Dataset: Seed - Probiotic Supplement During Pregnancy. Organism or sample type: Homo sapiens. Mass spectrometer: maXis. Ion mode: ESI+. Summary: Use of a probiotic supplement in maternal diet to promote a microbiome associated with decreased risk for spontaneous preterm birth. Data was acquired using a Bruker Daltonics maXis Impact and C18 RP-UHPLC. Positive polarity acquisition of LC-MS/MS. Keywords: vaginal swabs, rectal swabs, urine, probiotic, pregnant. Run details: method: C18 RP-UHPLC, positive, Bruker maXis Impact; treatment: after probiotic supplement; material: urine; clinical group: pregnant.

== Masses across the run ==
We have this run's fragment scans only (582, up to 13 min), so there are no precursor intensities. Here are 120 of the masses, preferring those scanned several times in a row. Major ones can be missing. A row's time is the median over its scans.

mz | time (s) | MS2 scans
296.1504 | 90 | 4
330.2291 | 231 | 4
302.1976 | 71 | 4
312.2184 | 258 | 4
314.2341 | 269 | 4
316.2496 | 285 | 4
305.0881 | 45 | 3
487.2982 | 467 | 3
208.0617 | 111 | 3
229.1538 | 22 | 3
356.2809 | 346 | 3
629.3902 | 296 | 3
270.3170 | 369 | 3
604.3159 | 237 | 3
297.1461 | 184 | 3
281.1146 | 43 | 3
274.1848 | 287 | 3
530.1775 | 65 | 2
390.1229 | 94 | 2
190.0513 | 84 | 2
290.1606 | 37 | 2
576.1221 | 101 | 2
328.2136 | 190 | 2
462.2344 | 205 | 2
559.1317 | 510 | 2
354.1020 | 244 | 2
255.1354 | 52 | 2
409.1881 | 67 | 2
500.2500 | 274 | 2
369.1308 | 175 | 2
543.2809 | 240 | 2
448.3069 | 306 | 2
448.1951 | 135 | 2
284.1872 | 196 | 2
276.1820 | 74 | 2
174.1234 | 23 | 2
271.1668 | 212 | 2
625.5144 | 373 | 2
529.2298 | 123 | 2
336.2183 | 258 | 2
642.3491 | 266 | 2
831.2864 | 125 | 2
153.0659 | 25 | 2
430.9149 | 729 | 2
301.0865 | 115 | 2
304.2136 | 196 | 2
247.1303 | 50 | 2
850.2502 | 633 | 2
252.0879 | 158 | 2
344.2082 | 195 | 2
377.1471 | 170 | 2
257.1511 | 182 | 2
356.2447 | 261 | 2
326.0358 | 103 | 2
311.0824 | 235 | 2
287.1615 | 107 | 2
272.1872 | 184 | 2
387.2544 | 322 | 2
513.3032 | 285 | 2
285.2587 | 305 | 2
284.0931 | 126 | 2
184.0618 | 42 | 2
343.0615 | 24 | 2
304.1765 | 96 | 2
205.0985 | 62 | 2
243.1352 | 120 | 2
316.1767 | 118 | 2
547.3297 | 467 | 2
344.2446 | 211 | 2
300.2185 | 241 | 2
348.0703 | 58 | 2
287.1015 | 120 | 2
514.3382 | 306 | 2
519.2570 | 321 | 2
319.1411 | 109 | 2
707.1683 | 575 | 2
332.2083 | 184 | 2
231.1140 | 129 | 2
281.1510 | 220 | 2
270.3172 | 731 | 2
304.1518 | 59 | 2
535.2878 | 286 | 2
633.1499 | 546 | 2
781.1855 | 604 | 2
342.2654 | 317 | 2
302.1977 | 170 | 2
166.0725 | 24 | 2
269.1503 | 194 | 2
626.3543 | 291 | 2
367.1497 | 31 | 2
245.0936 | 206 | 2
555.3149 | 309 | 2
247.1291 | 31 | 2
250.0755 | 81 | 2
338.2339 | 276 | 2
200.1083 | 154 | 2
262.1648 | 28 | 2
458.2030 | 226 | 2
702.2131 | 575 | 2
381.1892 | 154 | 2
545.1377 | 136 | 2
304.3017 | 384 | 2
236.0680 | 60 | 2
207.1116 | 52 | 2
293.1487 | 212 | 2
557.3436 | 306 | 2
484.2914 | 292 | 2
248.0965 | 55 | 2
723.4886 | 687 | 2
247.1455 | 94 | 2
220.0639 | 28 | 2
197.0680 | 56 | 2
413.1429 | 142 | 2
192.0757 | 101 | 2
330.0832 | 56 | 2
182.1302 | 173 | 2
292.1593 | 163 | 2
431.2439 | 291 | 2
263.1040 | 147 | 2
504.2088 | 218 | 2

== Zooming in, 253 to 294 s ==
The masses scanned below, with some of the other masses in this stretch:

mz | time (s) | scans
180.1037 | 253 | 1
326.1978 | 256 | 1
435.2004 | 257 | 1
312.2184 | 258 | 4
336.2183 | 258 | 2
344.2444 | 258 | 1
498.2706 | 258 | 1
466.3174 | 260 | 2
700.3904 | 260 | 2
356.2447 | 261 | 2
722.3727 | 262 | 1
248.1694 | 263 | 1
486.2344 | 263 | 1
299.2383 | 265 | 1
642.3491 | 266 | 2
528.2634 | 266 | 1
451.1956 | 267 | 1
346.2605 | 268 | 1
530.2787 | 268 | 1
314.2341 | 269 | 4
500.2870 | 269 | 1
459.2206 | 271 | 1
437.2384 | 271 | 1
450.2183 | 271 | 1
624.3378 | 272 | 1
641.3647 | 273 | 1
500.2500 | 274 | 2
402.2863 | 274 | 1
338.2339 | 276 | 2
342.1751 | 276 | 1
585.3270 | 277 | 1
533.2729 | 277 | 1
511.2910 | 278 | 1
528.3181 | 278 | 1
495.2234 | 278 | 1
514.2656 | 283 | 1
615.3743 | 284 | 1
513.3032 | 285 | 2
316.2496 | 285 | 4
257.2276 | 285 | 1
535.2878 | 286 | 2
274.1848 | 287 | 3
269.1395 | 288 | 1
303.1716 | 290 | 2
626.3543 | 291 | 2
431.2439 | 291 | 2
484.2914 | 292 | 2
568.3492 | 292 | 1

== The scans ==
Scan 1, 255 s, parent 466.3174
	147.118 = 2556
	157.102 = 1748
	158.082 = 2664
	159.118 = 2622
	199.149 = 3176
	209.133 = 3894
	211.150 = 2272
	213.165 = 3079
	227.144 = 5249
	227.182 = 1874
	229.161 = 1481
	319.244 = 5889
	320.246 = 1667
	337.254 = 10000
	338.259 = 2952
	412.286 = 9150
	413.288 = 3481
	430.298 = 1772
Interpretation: Level 3: C26H43NO6 | [M+H]+ | glycocholic acid or isomer | CC(CCC(=O)NCC(=O)O)C1CCC2C3C(O)CC4CC(O)CCC4(C)C3CC(O)C12C The spectrum does not separate it from glycohyocholic acid (CC(CCC(=O)NCC(=O)O)C1CCC2C3C(O)C(O)C4CC(O)CCC4(C)C3CCC12C). (Lipids and lipid-like molecules / Steroids and steroid derivatives).
Annotated peaks: 430.298: C26H40NO4+; 412.286: C26H38NO3+; 337.254: C24H33O+; 319.244: C24H31+; 229.161: C16H21O+; 227.182: C17H23+; 227.144: C16H19O+; 213.165: C16H21+; 211.150: C16H19+; 209.133: C16H17+; 199.149: C15H19+; 159.118: C12H15+; 158.082: C7H12NO3+; 157.102: C12H13+; 147.118: C11H15+

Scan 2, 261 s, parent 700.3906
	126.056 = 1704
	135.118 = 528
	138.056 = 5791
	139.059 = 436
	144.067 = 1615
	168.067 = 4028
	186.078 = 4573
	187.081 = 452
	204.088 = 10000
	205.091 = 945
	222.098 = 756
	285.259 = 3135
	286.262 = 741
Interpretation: Composition C35H58NO13+; not identified further. Likely class: Steroids and steroid derivatives.
Annotated peaks: 285.259: C21H33+; 222.098: C8H16NO6+; 204.088: C8H14NO5+; 186.078: C8H12NO4+; 168.067: C8H10NO3+; 144.067: C6H10NO3+; 138.056: C7H8NO2+; 135.118: C10H15+; 126.056: C6H8NO2+

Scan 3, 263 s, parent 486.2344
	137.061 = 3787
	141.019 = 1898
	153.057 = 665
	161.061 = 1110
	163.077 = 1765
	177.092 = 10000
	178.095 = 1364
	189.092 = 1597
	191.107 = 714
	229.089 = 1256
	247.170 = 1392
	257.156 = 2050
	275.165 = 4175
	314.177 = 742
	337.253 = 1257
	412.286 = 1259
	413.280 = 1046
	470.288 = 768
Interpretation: Ion C23H36NO10+, likely [M+NH4]+ of C23H32O10; structure open.
Annotated peaks: 275.165: C17H23O3+; 257.156: C17H21O2+; 247.170: C16H23O2+; 229.089: C14H13O3+; 189.092: C12H13O2+; 177.092: C11H13O2+; 163.077: C10H11O2+; 161.061: C10H9O2+; 153.057: C8H9O3+; 141.019: C6H5O4+; 137.061: C8H9O2+

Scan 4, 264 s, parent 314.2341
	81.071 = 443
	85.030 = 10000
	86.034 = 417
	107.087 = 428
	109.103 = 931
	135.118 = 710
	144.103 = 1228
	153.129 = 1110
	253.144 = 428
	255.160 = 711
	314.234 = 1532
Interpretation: acylcarnitine; CAR 10:1; C17H31NO4; [M+H]+.
Annotated peaks: 314.234: precursor; 255.160: C14H23O4+; 153.129: C10H17O+; 144.103: C7H14NO2+; 135.118: C10H15+; 109.103: C8H13+; 107.087: C8H11+; 85.030: C4H5O2+; 81.071: C6H9+

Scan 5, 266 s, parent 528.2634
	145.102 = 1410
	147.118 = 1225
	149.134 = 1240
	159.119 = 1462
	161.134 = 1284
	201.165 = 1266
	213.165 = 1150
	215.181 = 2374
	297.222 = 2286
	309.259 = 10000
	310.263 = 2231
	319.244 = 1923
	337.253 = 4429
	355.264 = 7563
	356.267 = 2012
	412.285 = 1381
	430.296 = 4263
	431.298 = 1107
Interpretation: Composition C26H42NO8S+; not identified further. Likely class: Steroids and steroid derivatives.
Annotated peaks: 355.264: C24H35O2+; 337.253: C24H33O+; 319.244: C24H31+; 309.259: C23H33+; 297.222: C21H29O+; 215.181: C16H23+; 213.165: C16H21+; 201.165: C15H21+; 161.134: C12H17+; 159.119: C12H15+; 149.134: C11H17+; 147.118: C11H15+; 145.102: C11H13+

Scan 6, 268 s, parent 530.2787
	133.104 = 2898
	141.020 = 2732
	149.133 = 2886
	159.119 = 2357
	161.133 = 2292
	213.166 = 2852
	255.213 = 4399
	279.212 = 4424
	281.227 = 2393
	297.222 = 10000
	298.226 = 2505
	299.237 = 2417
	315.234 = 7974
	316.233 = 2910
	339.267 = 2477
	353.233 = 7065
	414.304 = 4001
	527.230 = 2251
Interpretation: By mass alone: 149.133 C11H17+.

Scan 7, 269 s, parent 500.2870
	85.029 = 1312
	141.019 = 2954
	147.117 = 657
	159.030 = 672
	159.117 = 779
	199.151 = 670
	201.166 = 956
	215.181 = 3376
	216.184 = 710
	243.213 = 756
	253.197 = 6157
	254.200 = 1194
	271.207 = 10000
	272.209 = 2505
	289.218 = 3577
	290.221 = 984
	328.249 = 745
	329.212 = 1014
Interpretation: Ion C25H42NO9+, likely [M+NH4]+ of C25H38O9; structure open. Likely class: Steroids and steroid derivatives.
Annotated peaks: 328.249: C18H34NO4+; 289.218: C19H29O2+; 271.207: C19H27O+; 253.197: C19H25+; 243.213: C18H27+; 215.181: C16H23+; 201.166: C15H21+; 199.151: C15H19+; 159.030: C6H7O5+; 147.117: C11H15+; 141.019: C6H5O4+; 85.029: C4H5O2+
Structure candidates for C25H38O9 [M+NH4]+, most likely first: 11-beta-hydroxyandrosterone-3-glucuronide, CC12CC(O)C3C(CCC4CC(OC5OC(C(=O)O)C(O)C(O)C5O)CCC43C)C1CCC2=O: 0.23; none of these: 0.77

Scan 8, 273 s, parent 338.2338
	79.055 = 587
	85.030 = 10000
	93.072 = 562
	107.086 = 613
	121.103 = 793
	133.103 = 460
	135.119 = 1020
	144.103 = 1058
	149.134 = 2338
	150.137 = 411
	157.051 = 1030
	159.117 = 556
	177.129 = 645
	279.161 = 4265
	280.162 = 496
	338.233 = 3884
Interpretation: [M+H]+ of CAR 12:3, C19H31NO4 (rule-based lipid annotation). The chain is known only by its carbons and double bonds.
Annotated peaks: 338.233: precursor; 279.161: C16H23O4+; 177.129: C12H17O+; 159.117: C12H15+; 157.051: C7H9O4+; 149.134: C11H17+; 144.103: C7H14NO2+; 133.103: C10H13+; 121.103: C9H13+; 107.086: C8H11+; 93.072: C7H9+; 85.030: C4H5O2+; 79.055: C6H7+

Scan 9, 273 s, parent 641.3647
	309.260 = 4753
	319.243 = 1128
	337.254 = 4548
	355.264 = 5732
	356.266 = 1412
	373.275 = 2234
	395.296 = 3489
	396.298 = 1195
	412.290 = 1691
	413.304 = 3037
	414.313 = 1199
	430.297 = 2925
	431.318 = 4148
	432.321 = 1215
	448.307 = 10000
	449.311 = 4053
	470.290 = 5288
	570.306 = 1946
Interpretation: Ion C32H53N2O11+, likely [M+NH4]+ of C32H49NO11; structure open. Likely class: Steroids and steroid derivatives.
Annotated peaks: 430.297: C26H40NO4+; 413.304: C22H41N2O5+; 412.290: C26H38NO3+; 309.260: C23H33+
Structure candidates for C32H49NO11 [M+NH4]+, most likely first: CC(CCC(=O)NCC(=O)O)C1CCC2C3CCC4CC(OC(=O)C(O)C(O)C(O)C(O)C=O)CCC4(C)C3CC(=O)C12C (in silico): 0.08; CC(CCC(=O)NCC(=O)O)C1CCC2C3CCC4CC(OC5OC(C(=O)O)C(O)C(O)C5O)CCC4(C)C3CC(=O)C12C (in silico): 0.06; none of these: 0.86

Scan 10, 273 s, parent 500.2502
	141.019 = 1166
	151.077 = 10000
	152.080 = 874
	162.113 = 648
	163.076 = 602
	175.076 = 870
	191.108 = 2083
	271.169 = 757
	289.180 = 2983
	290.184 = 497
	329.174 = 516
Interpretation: Ion C24H38NO10+, likely [M+NH4]+ of C24H34O10; structure open.
Annotated peaks: 289.180: C18H25O3+; 191.108: C12H15O2+; 175.076: C11H11O2+; 163.076: C10H11O2+; 162.113: C7H16NO3+; 151.077: C9H11O2+; 141.019: C6H5O4+

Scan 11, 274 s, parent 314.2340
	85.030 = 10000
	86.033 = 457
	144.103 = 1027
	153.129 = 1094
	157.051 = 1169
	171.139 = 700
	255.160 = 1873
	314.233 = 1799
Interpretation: [M+H]+ of CAR 10:1, C17H31NO4 (rule-based lipid annotation). The chain is known only by its carbons and double bonds.
Annotated peaks: 314.233: precursor; 255.160: C14H23O4+; 171.139: C10H19O2+; 157.051: C7H9O4+; 153.129: C10H17O+; 144.103: C7H14NO2+; 85.030: C4H5O2+

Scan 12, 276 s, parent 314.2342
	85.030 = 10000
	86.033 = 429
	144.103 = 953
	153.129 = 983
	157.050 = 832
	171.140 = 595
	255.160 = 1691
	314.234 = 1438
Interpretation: Lipid: CAR 10:1 (C17H31NO4, [M+H]+). The chain is known only by its carbons and double bonds.
Annotated peaks: 314.234: precursor; 255.160: C14H23O4+; 171.140: C10H19O2+; 157.050: C7H9O4+; 153.129: C10H17O+; 144.103: C7H14NO2+; 85.030: C4H5O2+

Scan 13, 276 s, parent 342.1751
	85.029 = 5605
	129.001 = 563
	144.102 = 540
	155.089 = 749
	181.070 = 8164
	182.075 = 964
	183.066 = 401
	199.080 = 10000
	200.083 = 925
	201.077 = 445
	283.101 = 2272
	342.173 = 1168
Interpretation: Candidate ion formulas, none certain: C17H28NO4S+, score 0.67. Top candidate: [M+H]+ of C17H27NO4S. Assuming C17H28NO4S+: peaks explained: 283.101 C14H19O4S+, 199.080 C10H15O2S+, 183.066 C9H11O4+, 181.070 C10H13OS+, 155.089 C9H15S+, 144.102 C7H14NO2+, 129.001 C5H5O2S+, 85.029 C4H5O2+. Losses from the precursor: C3H9N to 283.101.

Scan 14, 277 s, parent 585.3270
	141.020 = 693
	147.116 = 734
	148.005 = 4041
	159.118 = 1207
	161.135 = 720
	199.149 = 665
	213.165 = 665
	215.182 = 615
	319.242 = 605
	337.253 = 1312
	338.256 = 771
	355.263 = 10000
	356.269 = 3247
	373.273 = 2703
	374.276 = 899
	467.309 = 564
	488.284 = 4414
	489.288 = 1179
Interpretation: Tentatively Cholic acid glucuronide, CC(CCC(=O)O)C1CCC2C3C(O)CC4CC(OC5OC(C(=O)O)C(O)C(O)C5O)CCC4(C)C3CC(O)C12C or a related isomer (C30H48O11, [M+H]+). Likely class: Steroids and steroid derivatives.
Annotated peaks: 355.263: C24H35O2+; 319.242: C24H31+; 215.182: C16H23+; 213.165: C16H21+; 199.149: C15H19+; 161.135: C12H17+; 159.118: C12H15+; 141.020: C6H5O4+
Structure candidates for C30H48O11 [M+H]+, most likely first: Cholic acid glucuronide, CC(CCC(=O)O)C1CCC2C3C(O)CC4CC(OC5OC(C(=O)O)C(O)C(O)C5O)CCC4(C)C3CC(O)C12C: 0.17; hyocholoyl-24-O-(beta-glucuronate), CC(CCC(=O)OC1OC(C(=O)O)C(O)C(O)C1O)C1CCC2C3C(O)C(O)C4CC(O)CCC4(C)C3CCC12C: 0.04; none of these: 0.79

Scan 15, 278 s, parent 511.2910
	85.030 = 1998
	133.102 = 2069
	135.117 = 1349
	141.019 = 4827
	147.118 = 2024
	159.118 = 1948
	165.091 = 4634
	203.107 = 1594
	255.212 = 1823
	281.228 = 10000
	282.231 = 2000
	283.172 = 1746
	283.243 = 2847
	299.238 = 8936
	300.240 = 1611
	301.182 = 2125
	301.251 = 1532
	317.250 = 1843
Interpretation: Best ion formula, uncertain: C27H43O9+.
Annotated peaks: 317.250: C21H33O2+; 301.182: C19H25O3+; 299.238: C21H31O+; 283.243: C21H31+; 281.228: C21H29+; 255.212: C19H27+; 203.107: C13H15O2+; 165.091: C10H13O2+; 159.118: C12H15+; 147.118: C11H15+; 141.019: C6H5O4+; 135.117: C10H15+; 133.102: C10H13+; 85.030: C4H5O2+

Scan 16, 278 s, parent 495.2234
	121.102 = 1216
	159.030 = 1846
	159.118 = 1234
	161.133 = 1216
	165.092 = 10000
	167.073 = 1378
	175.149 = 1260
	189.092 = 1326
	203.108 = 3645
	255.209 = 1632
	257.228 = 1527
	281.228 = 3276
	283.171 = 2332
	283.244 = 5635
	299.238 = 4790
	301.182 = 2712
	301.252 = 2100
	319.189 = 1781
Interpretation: Best ion formula, uncertain: C25H35O10+. This scan alone may not settle the call.
Annotated peaks: 301.182: C19H25O3+; 299.238: C21H31O+; 283.244: C21H31+; 283.171: C19H23O2+; 281.228: C21H29+; 257.228: C19H29+; 203.108: C13H15O2+; 189.092: C12H13O2+; 175.149: C13H19+; 167.073: C9H11O3+; 165.092: C10H13O2+; 161.133: C12H17+; 159.118: C12H15+; 159.030: C6H7O5+; 121.102: C9H13+

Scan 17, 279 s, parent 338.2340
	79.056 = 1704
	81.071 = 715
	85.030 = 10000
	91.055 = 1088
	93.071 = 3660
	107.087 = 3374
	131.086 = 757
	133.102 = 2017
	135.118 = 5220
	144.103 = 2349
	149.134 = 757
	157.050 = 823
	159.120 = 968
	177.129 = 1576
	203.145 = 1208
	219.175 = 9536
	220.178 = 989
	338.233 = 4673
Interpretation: Composition C19H32NO4+; not identified further.
Annotated peaks: 338.233: precursor; 219.175: C15H23O+; 203.145: C14H19O+; 177.129: C12H17O+; 157.050: C7H9O4+; 149.134: C11H17+; 144.103: C7H14NO2+; 135.118: C10H15+; 133.102: C10H13+; 131.086: C10H11+; 107.087: C8H11+; 93.071: C7H9+; 91.055: C7H7+; 85.030: C4H5O2+; 81.071: C6H9+; 79.056: C6H7+

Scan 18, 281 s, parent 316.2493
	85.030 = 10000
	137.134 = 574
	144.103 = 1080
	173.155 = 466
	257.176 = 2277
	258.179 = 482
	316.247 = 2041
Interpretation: Level 3: CAR 10:0 | C17H33NO4 | [M+H]+. The spectrum gives chain length, not branching or attachment site.
Annotated peaks: 316.247: precursor; 257.176: C14H25O4+; 173.155: C10H21O2+; 144.103: C7H14NO2+; 137.134: C10H17+; 85.030: C4H5O2+

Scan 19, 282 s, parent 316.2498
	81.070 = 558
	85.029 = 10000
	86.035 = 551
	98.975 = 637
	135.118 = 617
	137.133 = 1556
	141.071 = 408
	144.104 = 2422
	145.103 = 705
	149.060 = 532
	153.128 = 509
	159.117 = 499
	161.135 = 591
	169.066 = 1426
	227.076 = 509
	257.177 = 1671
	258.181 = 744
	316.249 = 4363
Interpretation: acylcarnitine; CAR 10:0; C17H33NO4; [M+H]+.
Annotated peaks: 316.249: precursor; 257.177: C14H25O4+; 161.135: C12H17+; 159.117: C12H15+; 153.128: C10H17O+; 145.103: C11H13+; 144.104: C7H14NO2+; 141.071: C11H9+; 137.133: C10H17+; 135.118: C10H15+; 85.029: C4H5O2+; 81.070: C6H9+

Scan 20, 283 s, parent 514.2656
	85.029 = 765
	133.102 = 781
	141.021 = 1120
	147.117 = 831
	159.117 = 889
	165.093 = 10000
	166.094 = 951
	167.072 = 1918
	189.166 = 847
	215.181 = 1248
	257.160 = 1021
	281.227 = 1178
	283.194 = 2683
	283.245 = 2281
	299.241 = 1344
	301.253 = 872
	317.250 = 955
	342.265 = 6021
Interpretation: Composition C25H40NO10+; not identified further. This scan alone may not settle the call.
Annotated peaks: 342.265: C19H36NO4+; 317.250: C21H33O2+; 301.253: C21H33O+; 299.241: C21H31O+; 283.245: C21H31+; 283.194: C16H27O4+; 281.227: C21H29+; 215.181: C16H23+; 189.166: C14H21+; 167.072: C9H11O3+; 165.093: C10H13O2+; 159.117: C12H15+; 147.117: C11H15+; 133.102: C10H13+; 85.029: C4H5O2+

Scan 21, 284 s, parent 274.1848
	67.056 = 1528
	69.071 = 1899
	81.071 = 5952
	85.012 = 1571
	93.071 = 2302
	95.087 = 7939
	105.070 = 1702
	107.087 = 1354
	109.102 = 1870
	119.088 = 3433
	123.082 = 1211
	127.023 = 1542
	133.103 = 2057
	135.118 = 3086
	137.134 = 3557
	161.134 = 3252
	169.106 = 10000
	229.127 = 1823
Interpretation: Best ion formula, uncertain: C14H28NO2S+.
Annotated peaks: 229.127: C12H21O2S+; 169.106: C10H17S+; 161.134: C12H17+; 137.134: C10H17+; 135.118: C10H15+; 133.103: C10H13+; 127.023: C6H7OS+; 123.082: C8H11O+; 119.088: C9H11+; 109.102: C8H13+; 107.087: C8H11+; 105.070: C8H9+; 95.087: C7H11+; 93.071: C7H9+; 85.012: C4H5S+; 81.071: C6H9+; 69.071: C5H9+; 67.056: C5H7+

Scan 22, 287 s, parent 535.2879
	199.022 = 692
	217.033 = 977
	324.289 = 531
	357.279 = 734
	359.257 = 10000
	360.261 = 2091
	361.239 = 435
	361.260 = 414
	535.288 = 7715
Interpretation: Level 3: related to the [M+Na]+ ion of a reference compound, CC(CCC(=O)O)C1CCC2C3CCC4CC(OC5OC(C(=O)O)C(O)C(O)C5O)CCC4(C)C3CC(O)C12C, with -C3H4O (-56.0262 Da). That gives C27H44O9 ([M+Na]+). Treat the relationship as a lead only.
Annotated peaks: 535.288: precursor; 359.257: C21H36NaO3+; 217.033: C6H10NaO7+; 199.022: C6H8NaO6+

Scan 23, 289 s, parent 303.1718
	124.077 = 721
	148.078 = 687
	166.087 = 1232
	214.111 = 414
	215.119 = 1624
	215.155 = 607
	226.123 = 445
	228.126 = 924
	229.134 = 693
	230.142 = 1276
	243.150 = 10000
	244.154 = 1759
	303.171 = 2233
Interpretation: Tentatively CCC1=C(C)C(=O)NC1=Cc1[nH]c(C)c(CCC(=O)O)c1C or a related isomer (C17H22N2O3, [M+H]+). Likely class: Tetrapyrroles and derivatives.
Annotated peaks: 303.171: precursor; 243.150: C15H19N2O+; 229.134: C14H17N2O+; 226.123: C15H16NO+; 215.155: C14H19N2+; 215.119: C13H15N2O+; 166.087: C9H12NO2+; 148.078: C9H10NO+; 124.077: C7H10NO+
Structure candidates for C17H22N2O3 [M+H]+, most likely first: CCC1=C(C)C(=O)NC1=Cc1[nH]c(C)c(CCC(=O)O)c1C: 0.20; CCC1=C(CC)C(=Cc2[nH]cc(CCC(=O)O)c2C)NC1=O: 0.04; CCC1=C(C)C(=O)NC1=Cc1cc(C)c(CCCC(=O)O)[nH]1: 0.03; none of these: 0.73

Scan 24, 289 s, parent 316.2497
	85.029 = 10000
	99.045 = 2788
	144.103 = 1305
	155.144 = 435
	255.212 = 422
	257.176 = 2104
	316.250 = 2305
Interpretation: [M+H]+ of CAR 10:0, C17H33NO4 (rule-based lipid annotation).
Annotated peaks: 316.250: precursor; 257.176: C14H25O4+; 155.144: C10H19O+; 144.103: C7H14NO2+; 99.045: C5H7O2+; 85.029: C4H5O2+

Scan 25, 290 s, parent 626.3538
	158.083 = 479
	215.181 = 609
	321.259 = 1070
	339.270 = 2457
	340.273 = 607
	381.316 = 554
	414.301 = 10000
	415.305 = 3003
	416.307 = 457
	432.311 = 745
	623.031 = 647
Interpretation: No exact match. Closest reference: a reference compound, CC(CCC(=O)O)C1CCC2C3CCC4CC(OC5OC(C(=O)O)C(O)C(O)C5O)CCC4(C)C3CC(O)C12C ([M+H]+ 569.3320), shifted by +57.0215 (+C2H3NO). Ion C32H52NO11+, neutral C32H51NO11. The formula is firmer than the structure.
Annotated peaks: 339.270: C24H35O+; 321.259: C24H33+; 215.181: C16H23+

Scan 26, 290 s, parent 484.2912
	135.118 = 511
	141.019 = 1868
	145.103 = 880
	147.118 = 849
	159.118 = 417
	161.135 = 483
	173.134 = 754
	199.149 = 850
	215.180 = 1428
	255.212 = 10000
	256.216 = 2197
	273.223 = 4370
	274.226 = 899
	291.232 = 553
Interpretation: [M+NH4]+ of C25H38O8; probably Androsterone glucuronide, CC12CCC3C(CCC4CC(OC5OC(C(=O)O)C(O)C(O)C5O)CCC43C)C1CCC2=O or a near isomer. Likely class: Steroids and steroid derivatives.
Annotated peaks: 273.223: C19H29O+; 255.212: C19H27+; 215.180: C16H23+; 199.149: C15H19+; 173.134: C13H17+; 161.135: C12H17+; 159.118: C12H15+; 147.118: C11H15+; 145.103: C11H13+; 141.019: C6H5O4+; 135.118: C10H15+

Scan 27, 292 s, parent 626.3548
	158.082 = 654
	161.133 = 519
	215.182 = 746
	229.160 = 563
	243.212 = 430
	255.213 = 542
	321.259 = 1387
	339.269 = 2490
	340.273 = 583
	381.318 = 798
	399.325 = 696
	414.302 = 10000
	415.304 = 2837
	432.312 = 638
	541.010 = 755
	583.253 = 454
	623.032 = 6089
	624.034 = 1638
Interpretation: Ion C32H52NO11+, likely [M+H]+ of C32H51NO11; structure open. Likely class: Steroids and steroid derivatives.
Annotated peaks: 414.302: C26H40NO3+; 381.318: C27H41O+; 339.269: C24H35O+; 321.259: C24H33+; 255.213: C19H27+; 243.212: C18H27+; 229.160: C16H21O+; 215.182: C16H23+; 161.133: C12H17+; 158.082: C7H12NO3+
Structure candidates for C32H51NO11 [M+H]+, most likely first: Glycochenodeoxycholic acid 3-glucuronide, CC(CCC(=O)NCC(=O)O)C1CCC2C3C(O)CC4CC(OC5OC(C(=O)O)C(O)C(O)C5O)CCC4(C)C3CCC12C: 0.23; CC(CCC(=O)NCC(=O)O)C1CCC2C3CCC4CC(OC5OC(C(=O)O)C(O)C(O)C5O)CCC4(C)C3CC(O)C12C (in silico): 0.13; none of these: 0.64

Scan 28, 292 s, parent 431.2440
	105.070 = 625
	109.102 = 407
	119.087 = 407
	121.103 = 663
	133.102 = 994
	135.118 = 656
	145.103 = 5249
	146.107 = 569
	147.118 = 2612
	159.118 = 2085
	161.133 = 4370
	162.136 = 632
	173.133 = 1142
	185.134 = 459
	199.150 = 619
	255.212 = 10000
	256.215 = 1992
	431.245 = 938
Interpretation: Comes out with scan 26, and together they fit one molecule, C25H38O8, as [M+NH4]+ there and [M+H-2H2O]+ here. [M+H-2H2O]+ of C25H38O8; probably Androsterone glucuronide, CC12CCC3C(CCC4CC(OC5OC(C(=O)O)C(O)C(O)C5O)CCC43C)C1CCC2=O or a near isomer. Likely class: Steroids and steroid derivatives.
Annotated peaks: 431.245: precursor; 255.212: C19H27+; 199.150: C15H19+; 185.134: C14H17+; 173.133: C13H17+; 161.133: C12H17+; 159.118: C12H15+; 147.118: C11H15+; 145.103: C11H13+; 135.118: C10H15+; 133.102: C10H13+; 121.103: C9H13+; 119.087: C9H11+; 109.102: C8H13+; 105.070: C8H9+

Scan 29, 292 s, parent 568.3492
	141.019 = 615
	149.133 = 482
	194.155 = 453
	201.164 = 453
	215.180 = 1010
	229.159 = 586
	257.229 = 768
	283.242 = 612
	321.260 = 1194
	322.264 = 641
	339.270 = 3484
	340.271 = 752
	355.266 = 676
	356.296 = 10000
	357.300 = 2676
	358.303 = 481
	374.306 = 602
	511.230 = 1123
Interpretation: Level 3: related to the [M+H]+ ion of 23-carboxy-7-hydroxy-24-norcholan-3-yl b-D-glucopyranosiduronic acid, CC(CCC(=O)O)C1CCC2C3C(O)CC4CC(OC5OC(C(=O)O)C(O)C(O)C5O)CCC4(C)C3CCC12C, with +HN -O (-0.9840 Da). Ion C30H50NO9+, neutral C30H49NO9. The scaffold is a hypothesis.
Annotated peaks: 356.296: C24H38NO+; 355.266: C24H35O2+; 339.270: C24H35O+; 257.229: C19H29+; 229.159: C16H21O+; 215.180: C16H23+; 201.164: C15H21+; 194.155: C12H20NO+; 149.133: C11H17+; 141.019: C6H5O4+

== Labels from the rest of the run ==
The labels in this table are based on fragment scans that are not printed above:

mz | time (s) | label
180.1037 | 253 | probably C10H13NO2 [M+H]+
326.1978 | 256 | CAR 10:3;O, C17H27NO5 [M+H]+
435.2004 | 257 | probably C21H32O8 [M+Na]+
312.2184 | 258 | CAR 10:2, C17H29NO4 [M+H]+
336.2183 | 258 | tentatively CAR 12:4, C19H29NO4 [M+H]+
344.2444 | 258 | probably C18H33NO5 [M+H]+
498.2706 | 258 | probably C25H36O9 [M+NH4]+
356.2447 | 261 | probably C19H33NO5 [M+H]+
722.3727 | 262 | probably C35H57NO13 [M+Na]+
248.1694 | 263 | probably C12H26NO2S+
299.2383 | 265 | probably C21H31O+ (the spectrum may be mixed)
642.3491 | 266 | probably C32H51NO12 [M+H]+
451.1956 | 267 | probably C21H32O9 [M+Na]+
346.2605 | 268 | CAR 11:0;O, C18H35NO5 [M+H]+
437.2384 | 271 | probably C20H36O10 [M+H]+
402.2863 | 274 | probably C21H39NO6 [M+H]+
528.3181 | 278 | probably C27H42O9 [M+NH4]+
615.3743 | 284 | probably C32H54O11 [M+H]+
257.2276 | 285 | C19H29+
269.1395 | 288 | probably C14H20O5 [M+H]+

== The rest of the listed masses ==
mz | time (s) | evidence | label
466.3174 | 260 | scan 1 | tentatively glycocholic acid or an isomer, C26H43NO6 [M+H]+
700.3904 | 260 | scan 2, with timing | probably [M+H]+ of the molecule that gives 722.3727 (C35H57NO13)
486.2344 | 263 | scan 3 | probably C23H32O10 [M+NH4]+
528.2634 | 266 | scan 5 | C26H42NO8S+
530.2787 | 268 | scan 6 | unknown
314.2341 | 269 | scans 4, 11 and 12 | CAR 10:1, C17H31NO4 [M+H]+
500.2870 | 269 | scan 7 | probably C25H38O9 [M+NH4]+
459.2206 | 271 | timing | probably [M+Na]+ of the molecule that gives 437.2384 (C20H36O10)
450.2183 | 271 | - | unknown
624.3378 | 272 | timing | probably [M+H]+ of the molecule that gives 641.3647 (C32H49NO11)
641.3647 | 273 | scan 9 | probably C32H49NO11 [M+NH4]+
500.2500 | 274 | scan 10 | probably C24H34O10 [M+NH4]+
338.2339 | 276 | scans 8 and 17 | CAR 12:3, C19H31NO4 [M+H]+
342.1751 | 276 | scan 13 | unknown
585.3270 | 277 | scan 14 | tentatively Cholic acid glucuronide or an isomer, C30H48O11 [M+H]+
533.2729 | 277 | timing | probably [M+Na]+ of the molecule that gives 528.3181 (C27H42O9)
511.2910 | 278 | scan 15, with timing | probably [M+H]+ of the molecule that gives 528.3181 (C27H42O9)
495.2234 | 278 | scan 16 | tentatively C25H35O10+
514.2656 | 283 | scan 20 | probably C25H40NO10+
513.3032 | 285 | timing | probably [M+H]+ of the molecule that gives 535.2878 (C27H44O9)
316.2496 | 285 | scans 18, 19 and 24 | CAR 10:0, C17H33NO4 [M+H]+
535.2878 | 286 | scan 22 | probably C27H44O9 [M+Na]+
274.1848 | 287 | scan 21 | tentatively C14H28NO2S+
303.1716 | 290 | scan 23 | tentatively CCC1=C(C)C(=O)NC1=Cc1[nH]c(C)c(CCC(=O)O)c1C or an isomer, C17H22N2O3 [M+H]+
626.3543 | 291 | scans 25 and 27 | probably C32H51NO11 [M+H]+
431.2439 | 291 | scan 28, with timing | probably [M+H-2H2O]+ of the molecule that gives 484.2914 (likely Androsterone glucuronide or an isomer)
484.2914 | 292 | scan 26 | likely Androsterone glucuronide or an isomer, C25H38O8 [M+NH4]+
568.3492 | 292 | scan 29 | probably C30H49NO9 [M+H]+

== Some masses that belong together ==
- At 262 s, 2 masses probably come from one molecule, C35H57NO13: 722.3727 [M+Na]+ and 700.3904 [M+H]+.
- At 271 s, 2 masses probably come from one molecule, C20H36O10: 437.2384 [M+H]+ and 459.2206 [M+Na]+.
- At 273 s, 2 masses probably come from one molecule, C32H49NO11: 641.3647 [M+NH4]+ and 624.3378 [M+H]+.
- At 278 s, 3 masses probably come from one molecule, C27H42O9: 528.3181 [M+NH4]+, 511.2910 [M+H]+ and 533.2729 [M+Na]+.
- At 286 s, 2 masses probably come from one molecule, C27H44O9: 535.2878 [M+Na]+ and 513.3032 [M+H]+.
- At 292 s, 2 masses probably come from one molecule, likely Androsterone glucuronide or an isomer (C25H38O8): 484.2914 [M+NH4]+ and 431.2439 [M+H-2H2O]+.